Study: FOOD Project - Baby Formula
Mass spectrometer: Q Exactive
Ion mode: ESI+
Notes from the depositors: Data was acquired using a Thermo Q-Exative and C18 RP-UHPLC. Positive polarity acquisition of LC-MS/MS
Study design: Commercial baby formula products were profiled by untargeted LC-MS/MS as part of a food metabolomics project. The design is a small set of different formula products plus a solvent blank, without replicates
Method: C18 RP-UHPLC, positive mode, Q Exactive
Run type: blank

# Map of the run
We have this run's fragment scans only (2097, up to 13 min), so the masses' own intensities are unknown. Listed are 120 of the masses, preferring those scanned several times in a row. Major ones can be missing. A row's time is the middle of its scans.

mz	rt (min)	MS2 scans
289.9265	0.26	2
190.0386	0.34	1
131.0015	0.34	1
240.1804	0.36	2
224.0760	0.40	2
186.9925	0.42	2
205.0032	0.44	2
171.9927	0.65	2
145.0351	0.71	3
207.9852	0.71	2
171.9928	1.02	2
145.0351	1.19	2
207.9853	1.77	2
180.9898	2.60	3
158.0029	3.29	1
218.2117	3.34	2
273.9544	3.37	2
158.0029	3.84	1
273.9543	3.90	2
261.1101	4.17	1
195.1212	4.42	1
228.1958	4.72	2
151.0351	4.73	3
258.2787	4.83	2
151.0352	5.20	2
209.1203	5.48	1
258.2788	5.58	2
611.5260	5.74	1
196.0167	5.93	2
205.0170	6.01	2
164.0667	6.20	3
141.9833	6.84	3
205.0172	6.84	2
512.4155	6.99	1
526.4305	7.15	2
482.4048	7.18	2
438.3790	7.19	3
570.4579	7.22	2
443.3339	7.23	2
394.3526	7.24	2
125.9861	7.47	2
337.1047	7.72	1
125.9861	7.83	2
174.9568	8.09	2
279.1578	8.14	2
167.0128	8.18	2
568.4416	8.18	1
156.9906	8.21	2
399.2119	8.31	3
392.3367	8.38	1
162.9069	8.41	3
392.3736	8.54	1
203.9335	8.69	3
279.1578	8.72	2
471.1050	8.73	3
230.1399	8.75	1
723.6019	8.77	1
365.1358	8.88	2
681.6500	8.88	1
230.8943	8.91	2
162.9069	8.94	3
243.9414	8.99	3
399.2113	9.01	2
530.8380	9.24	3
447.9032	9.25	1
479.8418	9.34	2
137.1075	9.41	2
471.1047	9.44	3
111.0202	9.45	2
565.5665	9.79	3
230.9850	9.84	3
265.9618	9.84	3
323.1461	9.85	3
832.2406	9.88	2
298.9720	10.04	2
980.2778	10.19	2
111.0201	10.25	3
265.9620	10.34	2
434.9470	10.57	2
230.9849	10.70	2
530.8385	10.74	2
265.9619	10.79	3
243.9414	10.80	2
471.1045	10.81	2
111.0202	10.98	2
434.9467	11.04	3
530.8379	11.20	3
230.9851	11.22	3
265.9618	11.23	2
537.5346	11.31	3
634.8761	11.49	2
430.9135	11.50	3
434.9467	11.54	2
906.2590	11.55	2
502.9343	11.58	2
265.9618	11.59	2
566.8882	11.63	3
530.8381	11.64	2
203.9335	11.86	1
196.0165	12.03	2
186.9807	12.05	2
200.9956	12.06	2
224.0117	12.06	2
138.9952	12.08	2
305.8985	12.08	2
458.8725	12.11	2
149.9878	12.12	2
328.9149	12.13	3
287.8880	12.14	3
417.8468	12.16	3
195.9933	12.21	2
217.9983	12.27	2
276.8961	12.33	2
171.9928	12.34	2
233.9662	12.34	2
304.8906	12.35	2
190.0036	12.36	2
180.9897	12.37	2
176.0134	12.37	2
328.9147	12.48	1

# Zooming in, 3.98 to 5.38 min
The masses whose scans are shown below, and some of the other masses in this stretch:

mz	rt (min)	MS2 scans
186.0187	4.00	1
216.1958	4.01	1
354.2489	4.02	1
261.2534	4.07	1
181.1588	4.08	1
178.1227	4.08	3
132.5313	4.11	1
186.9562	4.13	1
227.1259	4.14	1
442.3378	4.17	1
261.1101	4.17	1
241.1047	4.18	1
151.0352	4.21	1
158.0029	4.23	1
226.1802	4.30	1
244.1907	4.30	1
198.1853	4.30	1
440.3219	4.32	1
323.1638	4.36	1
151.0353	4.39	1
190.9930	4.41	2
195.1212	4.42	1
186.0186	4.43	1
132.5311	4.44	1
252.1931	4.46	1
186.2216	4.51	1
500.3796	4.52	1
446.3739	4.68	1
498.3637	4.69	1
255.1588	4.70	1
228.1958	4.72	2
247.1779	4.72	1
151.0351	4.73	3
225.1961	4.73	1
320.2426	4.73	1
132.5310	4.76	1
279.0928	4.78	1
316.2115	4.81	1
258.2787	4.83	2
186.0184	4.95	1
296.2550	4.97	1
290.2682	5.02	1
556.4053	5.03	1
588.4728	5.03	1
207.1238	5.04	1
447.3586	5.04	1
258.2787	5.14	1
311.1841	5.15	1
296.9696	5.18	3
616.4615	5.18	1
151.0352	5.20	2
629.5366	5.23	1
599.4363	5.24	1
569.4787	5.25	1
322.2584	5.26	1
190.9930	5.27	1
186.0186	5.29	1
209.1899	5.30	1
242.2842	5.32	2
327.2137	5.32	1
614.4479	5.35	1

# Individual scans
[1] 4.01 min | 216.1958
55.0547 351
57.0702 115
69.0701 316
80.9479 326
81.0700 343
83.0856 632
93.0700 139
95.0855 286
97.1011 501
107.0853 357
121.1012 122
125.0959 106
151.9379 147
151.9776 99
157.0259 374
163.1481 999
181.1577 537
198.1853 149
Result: Composition C12H26NO2+; not identified further.
Chance of each structure for C12H25NO2 [M+H]+: 15% 12-hydroxydodecanamide, NC(=O)CCCCCCCCCCCO; 7% 3-hydroxydodecanamide, CCCCCCCCCC(O)CC(N)=O; 78% other
Annotated peaks: 198.1853 C12H24NO+ (loss of H2O); 181.1577 C12H21O+ (loss of H2O + NH3); 163.1481 C12H19+ (loss of 2 H2O + NH3); 121.1012 C9H13+; 107.0853 C8H11+; 97.1011 C7H13+ (loss of C5H13NO2); 95.0855 C7H11+; 93.0700 C7H9+; 83.0856 C6H11+ (loss of C6H15NO2); 81.0700 C6H9+; 69.0701 C5H9+ (loss of C7H17NO2); 57.0702 C4H9+ (loss of C8H17NO2); 55.0547 C4H7+ (loss of C8H19NO2)

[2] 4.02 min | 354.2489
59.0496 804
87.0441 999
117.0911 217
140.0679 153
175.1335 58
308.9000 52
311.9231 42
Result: Likely formula C16H32O7 ([M+NH4]+, ion C16H36NO7+).
Chance of each structure for C16H32O7 [M+NH4]+: 11% CC(O)COC(C)COC(C)COC(C)COC(C)COC=O (in silico); 5% CC(COC(C)COC(C)COC(C)COC(C)CO)OC=O (in silico); 84% other
Annotated peaks: 175.1335 C9H19O3+ (loss of C7H17NO4); 117.0911 C6H13O2+; 87.0441 C4H7O2+; 59.0496 C3H7O+

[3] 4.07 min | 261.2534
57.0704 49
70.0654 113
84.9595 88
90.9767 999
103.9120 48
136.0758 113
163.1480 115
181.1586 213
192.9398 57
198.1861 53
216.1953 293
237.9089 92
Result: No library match. No confident formula. Losses from the precursor: C2H7N to 216.1953.

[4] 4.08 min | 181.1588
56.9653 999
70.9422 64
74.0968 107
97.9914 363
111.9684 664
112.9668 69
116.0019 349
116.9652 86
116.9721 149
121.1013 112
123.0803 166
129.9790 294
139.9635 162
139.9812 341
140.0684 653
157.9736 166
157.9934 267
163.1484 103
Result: Ion formula probably C12H21O+. Another ion of the same compound would help confirm this. Much of the strong signal is not assigned to this ion.

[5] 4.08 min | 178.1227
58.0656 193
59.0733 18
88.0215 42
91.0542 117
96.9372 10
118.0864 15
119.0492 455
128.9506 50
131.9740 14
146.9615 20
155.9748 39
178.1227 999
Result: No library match. Formula candidates: C11H16NO+, score 0.55. The first would be C11H15NO as [M+H]+. If C11H16NO+: fragments: 119.0492 C8H7O+, 91.0542 C7H7+, 58.0656 C3H8N+. Losses from the precursor: C3H9N to 119.0492.

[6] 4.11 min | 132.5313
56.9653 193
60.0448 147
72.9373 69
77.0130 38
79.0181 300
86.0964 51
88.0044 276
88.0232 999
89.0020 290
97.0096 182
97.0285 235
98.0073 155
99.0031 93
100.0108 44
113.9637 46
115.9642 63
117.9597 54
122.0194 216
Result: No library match. No confident formula.

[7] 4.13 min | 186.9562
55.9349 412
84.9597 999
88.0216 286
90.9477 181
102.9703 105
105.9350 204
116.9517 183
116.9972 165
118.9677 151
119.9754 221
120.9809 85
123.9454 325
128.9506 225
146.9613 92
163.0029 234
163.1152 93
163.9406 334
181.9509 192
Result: Likely inorganic or metal-containing ion.

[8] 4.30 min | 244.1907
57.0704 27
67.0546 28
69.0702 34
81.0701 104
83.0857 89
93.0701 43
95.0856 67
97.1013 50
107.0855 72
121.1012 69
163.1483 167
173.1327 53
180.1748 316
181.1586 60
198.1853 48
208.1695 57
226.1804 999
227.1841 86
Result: Likely formula C13H25NO3 ([M+H]+, ion C13H26NO3+).
Chance of each structure for C13H25NO3 [M+H]+: 21% 13-amino-13-oxotridecanoic acid, NC(=O)CCCCCCCCCCCC(=O)O (in silico); 79% other
Annotated peaks: 226.1804 C13H24NO2+ (loss of H2O); 208.1695 C13H22NO+ (loss of 2 H2O); 198.1853 C12H24NO+ (loss of CH2O2); 181.1586 C12H21O+ (loss of CH5NO2); 180.1748 C12H22N+ (loss of CH2O2 + H2O); 173.1327 C13H17+; 163.1483 C12H19+; 121.1012 C9H13+; 107.0855 C8H11+; 97.1013 C7H13+ (loss of C6H13NO3); 95.0856 C7H11+ (loss of C6H15NO3); 93.0701 C7H9+; 83.0857 C6H11+ (loss of C7H15NO3); 81.0701 C6H9+ (loss of C7H17NO3)

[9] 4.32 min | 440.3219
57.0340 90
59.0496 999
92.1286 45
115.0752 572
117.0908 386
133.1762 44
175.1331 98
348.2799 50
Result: Likely formula C21H42O8 ([M+NH4]+, ion C21H46NO8+).
Chance of each structure for C21H42O8 [M+NH4]+: 10% CC(O)COC(C)COC(C)COC(C)COC(C)COC(C)COCC1CO1 (in silico); 3% CC(=O)COC(C)COC(C)COC(C)COC(C)COC(C)COC(C)CO (in silico); 87% other
Annotated peaks: 175.1331 C9H19O3+; 117.0908 C6H13O2+; 115.0752 C6H11O2+; 59.0496 C3H7O+; 57.0340 C3H5O+

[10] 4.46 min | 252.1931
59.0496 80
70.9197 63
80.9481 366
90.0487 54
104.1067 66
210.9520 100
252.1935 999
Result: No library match. No confident formula.

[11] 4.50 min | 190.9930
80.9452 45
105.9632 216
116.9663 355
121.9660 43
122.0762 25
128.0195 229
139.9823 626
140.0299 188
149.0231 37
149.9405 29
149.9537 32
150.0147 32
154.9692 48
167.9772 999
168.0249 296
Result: Likely inorganic or metal-containing ion.

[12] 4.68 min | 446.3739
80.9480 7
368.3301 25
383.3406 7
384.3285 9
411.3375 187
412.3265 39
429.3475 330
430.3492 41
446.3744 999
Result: Composition C27H48N3O2+; not identified further.
Annotated peaks: 446.3744 precursor; 429.3475 C27H45N2O2+ (loss of NH3); 411.3375 C27H43N2O+ (loss of H2O + NH3)

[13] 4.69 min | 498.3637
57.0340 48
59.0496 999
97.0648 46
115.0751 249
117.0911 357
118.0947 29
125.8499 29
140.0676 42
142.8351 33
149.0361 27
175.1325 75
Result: Likely formula C24H48O9 ([M+NH4]+, ion C24H52NO9+).
Annotated peaks: 175.1325 C9H19O3+; 117.0911 C6H13O2+; 115.0751 C6H11O2+; 97.0648 C6H9O+; 59.0496 C3H7O+; 57.0340 C3H5O+

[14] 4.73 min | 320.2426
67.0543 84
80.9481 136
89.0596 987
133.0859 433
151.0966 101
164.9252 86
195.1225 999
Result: Likely formula C16H30O5 ([M+NH4]+, ion C16H34NO5+).
Chance of each structure for C16H30O5 [M+NH4]+: 18% 2-[2-[2-(2-octa-2,7-dienoxyethoxy)ethoxy]ethoxy]ethanol, C=CCCCC=CCOCCOCCOCCOCCO; 4% OCCOCCOCCOCCOC1CCC=CCCC1 (in silico); 78% other
Annotated peaks: 195.1225 C8H19O5+ (loss of C8H15N); 151.0966 C6H15O4+ (loss of C10H19NO); 133.0859 C6H13O3+ (loss of C10H21NO2); 89.0596 C4H9O2+; 67.0543 C5H7+

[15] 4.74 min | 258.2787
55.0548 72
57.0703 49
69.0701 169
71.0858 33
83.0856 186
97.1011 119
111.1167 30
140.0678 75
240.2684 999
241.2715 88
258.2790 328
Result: Likely formula C16H35NO ([M+H]+, ion C16H36NO+).
Chance of each structure for C16H35NO [M+H]+: 22% 1-aminohexadecan-2-ol, CCCCCCCCCCCCCCC(O)CN; 3% CCCCCCCCCCCCC(O)CCCN (in silico); 75% other
Annotated peaks: 258.2790 precursor; 240.2684 C16H34N+ (loss of H2O); 97.1011 C7H13+; 83.0856 C6H11+; 69.0701 C5H9+; 57.0703 C4H9+; 55.0548 C4H7+

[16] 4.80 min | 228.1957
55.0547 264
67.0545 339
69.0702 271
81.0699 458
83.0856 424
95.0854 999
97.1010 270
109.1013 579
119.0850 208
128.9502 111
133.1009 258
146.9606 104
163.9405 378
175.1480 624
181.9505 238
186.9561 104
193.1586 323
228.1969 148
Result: Composition C13H26NO2+; not identified further.
Annotated peaks: 228.1969 precursor; 193.1586 C13H21O+ (loss of H2O + NH3); 175.1480 C13H19+ (loss of 2 H2O + NH3); 133.1009 C10H13+; 119.0850 C9H11+; 109.1013 C8H13+ (loss of C5H13NO2); 97.1010 C7H13+ (loss of C6H13NO2); 95.0854 C7H11+ (loss of C6H15NO2); 83.0856 C6H11+ (loss of C7H15NO2); 81.0699 C6H9+ (loss of C7H17NO2); 69.0702 C5H9+ (loss of C8H17NO2); 67.0545 C5H7+ (loss of C8H19NO2); 55.0547 C4H7+ (loss of C9H19NO2)

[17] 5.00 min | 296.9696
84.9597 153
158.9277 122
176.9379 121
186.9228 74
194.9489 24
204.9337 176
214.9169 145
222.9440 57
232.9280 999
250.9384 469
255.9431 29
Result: Likely inorganic or metal-containing ion.

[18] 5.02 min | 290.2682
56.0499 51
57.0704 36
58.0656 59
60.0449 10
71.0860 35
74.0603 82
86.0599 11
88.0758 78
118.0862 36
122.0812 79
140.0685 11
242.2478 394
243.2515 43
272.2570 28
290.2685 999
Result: Likely formula C16H35NO3 ([M+H]+, ion C16H36NO3+).
Chance of each structure for C16H35NO3 [M+H]+: 49% N,N-bis(2-hydroxyethyl)dodecan-1-amine oxide, CCCCCCCCCCCC[N+]([O-])(CCO)CCO; 51% other
Annotated peaks: 290.2685 precursor; 272.2570 C16H34NO2+ (loss of H2O); 242.2478 C15H32NO+ (loss of CH4O2); 122.0812 C4H12NO3+ (loss of C12H24); 118.0862 C5H12NO2+ (loss of C11H24O); 88.0758 C4H10NO+; 74.0603 C3H8NO+; 71.0860 C5H11+; 58.0656 C3H8N+; 57.0704 C4H9+; 56.0499 C3H6N+

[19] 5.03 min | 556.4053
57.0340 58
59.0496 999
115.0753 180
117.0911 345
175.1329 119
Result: Likely formula C27H54O10 ([M+NH4]+, ion C27H58NO10+). This scan alone may not settle the call.
Chance of each structure for C27H54O10 [M+NH4]+: 10% CC(O)COC(C)COC(C)COC(C)COC(C)COC(C)COC(C)COC(C)COCC1CO1 (in silico); 3% CC(CO)OCC(C)OCC(C)OCC(C)OCC(C)OCC(C)OCC(C)OCC(C)OCC1CO1 (in silico); 87% other
Annotated peaks: 175.1329 C9H19O3+; 117.0911 C6H13O2+; 115.0753 C6H11O2+; 59.0496 C3H7O+; 57.0340 C3H5O+

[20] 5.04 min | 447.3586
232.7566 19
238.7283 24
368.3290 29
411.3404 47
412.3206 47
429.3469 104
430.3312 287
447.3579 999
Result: Composition C27H47N2O3+; not identified further. Class: Steroids and steroid derivatives.
Chance of each structure for C27H46N2O3 [M+H]+: 8% CC(CCC(=O)NCCCN)C1CCC2C3C(O)CC4CC(=O)CCC4(C)C3CCC12C (in silico); 4% CC(CCC(=O)NCCCN)C1CCC2C3CCC4CC(=O)CCC4(C)C3CC(O)C12C (in silico); 88% other
Annotated peaks: 447.3579 precursor; 430.3312 C27H44NO3+ (loss of NH3); 429.3469 C27H45N2O2+ (loss of H2O); 412.3206 C27H42NO2+ (loss of H2O + NH3); 411.3404 C27H43N2O+ (loss of 2 H2O); 368.3290 C26H42N+ (loss of CH5NO3)

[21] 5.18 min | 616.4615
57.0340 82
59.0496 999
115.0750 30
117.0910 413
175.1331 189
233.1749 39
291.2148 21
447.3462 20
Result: Likely PPG (10), CC(O)COC(C)COC(C)COC(C)COC(C)COC(C)COC(C)COC(C)COC(C)COC(C)CO (C30H62O11, [M+NH4]+).
Chance of each structure for C30H62O11 [M+NH4]+: 81% PPG (10), CC(O)COC(C)COC(C)COC(C)COC(C)COC(C)COC(C)COC(C)COC(C)COC(C)CO; 6% CC(O)COC(C)COC(C)COC(C)COC(C)COCC(C)OCC(C)OCC(C)OCC(C)OCC(C)O; 13% other
Annotated peaks: 175.1331 C9H19O3+; 117.0910 C6H13O2+; 59.0496 C3H7O+; 57.0340 C3H5O+

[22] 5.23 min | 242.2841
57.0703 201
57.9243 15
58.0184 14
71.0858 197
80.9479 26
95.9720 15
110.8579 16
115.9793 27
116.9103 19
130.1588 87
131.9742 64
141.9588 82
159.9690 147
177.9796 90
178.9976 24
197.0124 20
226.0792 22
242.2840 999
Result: Composition C16H36N+; not identified further. This scan alone may not settle the call.

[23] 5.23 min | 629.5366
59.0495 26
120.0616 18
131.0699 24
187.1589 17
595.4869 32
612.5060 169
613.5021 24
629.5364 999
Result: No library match. No confident formula. Losses from the precursor: NH3 to 612.5060.

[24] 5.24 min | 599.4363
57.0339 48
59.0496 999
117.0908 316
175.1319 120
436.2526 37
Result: Elutes with scan 21, and the two masses fit one molecule, C30H62O11, as [M+NH4]+ there and [M+H]+ here. [M+H]+ of C30H62O11; a weak lead is PPG (10), CC(O)COC(C)COC(C)COC(C)COC(C)COC(C)COC(C)COC(C)COC(C)COC(C)CO or something close to it. Another ion of the same compound would help confirm this.
Annotated peaks: 175.1319 C9H19O3+; 117.0908 C6H13O2+; 59.0496 C3H7O+; 57.0339 C3H5O+

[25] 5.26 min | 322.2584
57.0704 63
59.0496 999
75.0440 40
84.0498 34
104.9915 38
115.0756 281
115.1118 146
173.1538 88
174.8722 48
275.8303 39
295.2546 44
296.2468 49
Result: Likely formula C16H32O5 ([M+NH4]+, ion C16H36NO5+).
Annotated peaks: 173.1538 C10H21O2+ (loss of C6H15NO3); 115.1118 C7H15O+; 115.0756 C6H11O2+; 59.0496 C3H7O+; 57.0704 C4H9+

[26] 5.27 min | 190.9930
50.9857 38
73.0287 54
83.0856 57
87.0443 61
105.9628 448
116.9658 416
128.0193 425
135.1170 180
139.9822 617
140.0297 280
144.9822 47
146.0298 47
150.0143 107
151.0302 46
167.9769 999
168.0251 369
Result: Likely inorganic or metal-containing ion.

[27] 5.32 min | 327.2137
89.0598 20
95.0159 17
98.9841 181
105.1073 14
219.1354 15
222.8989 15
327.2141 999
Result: Comes out with scan 25, and the two masses fit one molecule, C16H32O5, as [M+NH4]+ there and [M+Na]+ here. So this ion is probably C16H32NaO5+.
Annotated peaks: 327.2141 precursor; 89.0598 C4H9O2+

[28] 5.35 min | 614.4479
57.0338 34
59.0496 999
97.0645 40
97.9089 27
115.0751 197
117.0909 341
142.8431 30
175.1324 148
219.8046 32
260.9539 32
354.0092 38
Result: Likely formula C30H60O11 ([M+NH4]+, ion C30H64NO11+).
Chance of each structure for C30H60O11 [M+NH4]+: 16% CC(O)COC(C)COC(C)COC(C)COC(C)COC(C)COC(C)COC(C)COC(C)COCC1CO1 (in silico); 6% CC(CO)OCC(C)OCC(C)OCC(C)OCC(C)OCC(C)OCC(C)OCC(C)OCC(C)OCC1CO1 (in silico); 78% other
Annotated peaks: 175.1324 C9H19O3+; 117.0909 C6H13O2+; 115.0751 C6H11O2+; 59.0496 C3H7O+

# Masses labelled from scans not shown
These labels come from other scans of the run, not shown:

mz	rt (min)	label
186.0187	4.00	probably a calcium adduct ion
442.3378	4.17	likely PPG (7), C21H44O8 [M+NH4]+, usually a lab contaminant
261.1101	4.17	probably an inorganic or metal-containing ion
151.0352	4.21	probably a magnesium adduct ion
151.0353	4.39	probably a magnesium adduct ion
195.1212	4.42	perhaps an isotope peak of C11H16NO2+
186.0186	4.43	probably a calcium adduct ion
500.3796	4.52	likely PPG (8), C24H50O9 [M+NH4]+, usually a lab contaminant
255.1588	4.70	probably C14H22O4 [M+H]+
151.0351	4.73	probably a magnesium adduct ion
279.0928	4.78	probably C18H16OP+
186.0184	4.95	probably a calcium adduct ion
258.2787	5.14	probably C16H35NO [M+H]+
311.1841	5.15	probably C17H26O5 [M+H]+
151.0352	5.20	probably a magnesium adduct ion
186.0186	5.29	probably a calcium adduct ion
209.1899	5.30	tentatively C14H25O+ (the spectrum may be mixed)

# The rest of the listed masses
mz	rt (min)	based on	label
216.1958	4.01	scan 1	C12H26NO2+
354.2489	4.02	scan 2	probably C16H32O7 [M+NH4]+
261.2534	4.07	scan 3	unassigned
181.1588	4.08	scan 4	tentatively C12H21O+ (the spectrum may be mixed)
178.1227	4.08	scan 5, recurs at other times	unassigned (perhaps background, or a peak's tail)
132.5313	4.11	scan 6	unassigned
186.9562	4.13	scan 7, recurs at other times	probably an inorganic or metal-containing ion (perhaps background, or a peak's tail)
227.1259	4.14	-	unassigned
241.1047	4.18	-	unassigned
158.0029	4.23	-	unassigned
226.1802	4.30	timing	probably [M+H-H2O]+ of the molecule that gives 244.1907 (C13H25NO3)
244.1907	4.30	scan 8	probably C13H25NO3 [M+H]+
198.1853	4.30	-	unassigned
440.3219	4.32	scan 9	probably C21H42O8 [M+NH4]+
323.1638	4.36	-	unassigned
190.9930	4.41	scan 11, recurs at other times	probably an inorganic or metal-containing ion (perhaps background, or a peak's tail)
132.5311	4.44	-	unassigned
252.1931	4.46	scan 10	unassigned
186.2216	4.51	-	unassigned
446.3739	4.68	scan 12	C27H48N3O2+
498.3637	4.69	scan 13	probably C24H48O9 [M+NH4]+
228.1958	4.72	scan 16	C13H26NO2+
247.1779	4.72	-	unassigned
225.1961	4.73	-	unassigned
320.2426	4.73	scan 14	probably C16H30O5 [M+NH4]+
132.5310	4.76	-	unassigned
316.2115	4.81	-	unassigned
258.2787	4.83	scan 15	probably C16H35NO [M+H]+
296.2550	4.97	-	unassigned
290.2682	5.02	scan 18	probably C16H35NO3 [M+H]+
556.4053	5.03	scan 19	probably C27H54O10 [M+NH4]+
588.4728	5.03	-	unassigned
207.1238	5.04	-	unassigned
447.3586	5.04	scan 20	C27H47N2O3+
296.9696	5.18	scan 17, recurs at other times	probably an inorganic or metal-containing ion (perhaps background, or a peak's tail)
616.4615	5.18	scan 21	likely PPG (10), C30H62O11 [M+NH4]+, usually a lab contaminant
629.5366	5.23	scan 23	unassigned
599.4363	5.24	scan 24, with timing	probably [M+H]+ of the molecule that gives 616.4615 (likely PPG (10)), usually a lab contaminant
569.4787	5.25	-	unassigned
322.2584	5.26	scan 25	probably C16H32O5 [M+NH4]+
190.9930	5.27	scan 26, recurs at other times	probably an inorganic or metal-containing ion (perhaps background, or a peak's tail)
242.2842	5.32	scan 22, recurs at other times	probably C16H36N+ (perhaps background, or a peak's tail)
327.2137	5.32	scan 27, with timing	probably [M+Na]+ of the molecule that gives 322.2584 (C16H32O5)
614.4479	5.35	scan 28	probably C30H60O11 [M+NH4]+

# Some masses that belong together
- At 4.30 min, 2 masses probably come from one molecule, C13H25NO3: 244.1907 [M+H]+ and 226.1802 [M+H-H2O]+.
- At 5.18 min, 2 masses probably come from one molecule, likely PPG (10) (C30H62O11), usually a lab contaminant: 616.4615 [M+NH4]+ and 599.4363 [M+H]+.
- At 5.26 min, 2 masses probably come from one molecule, C16H32O5: 322.2584 [M+NH4]+ and 327.2137 [M+Na]+.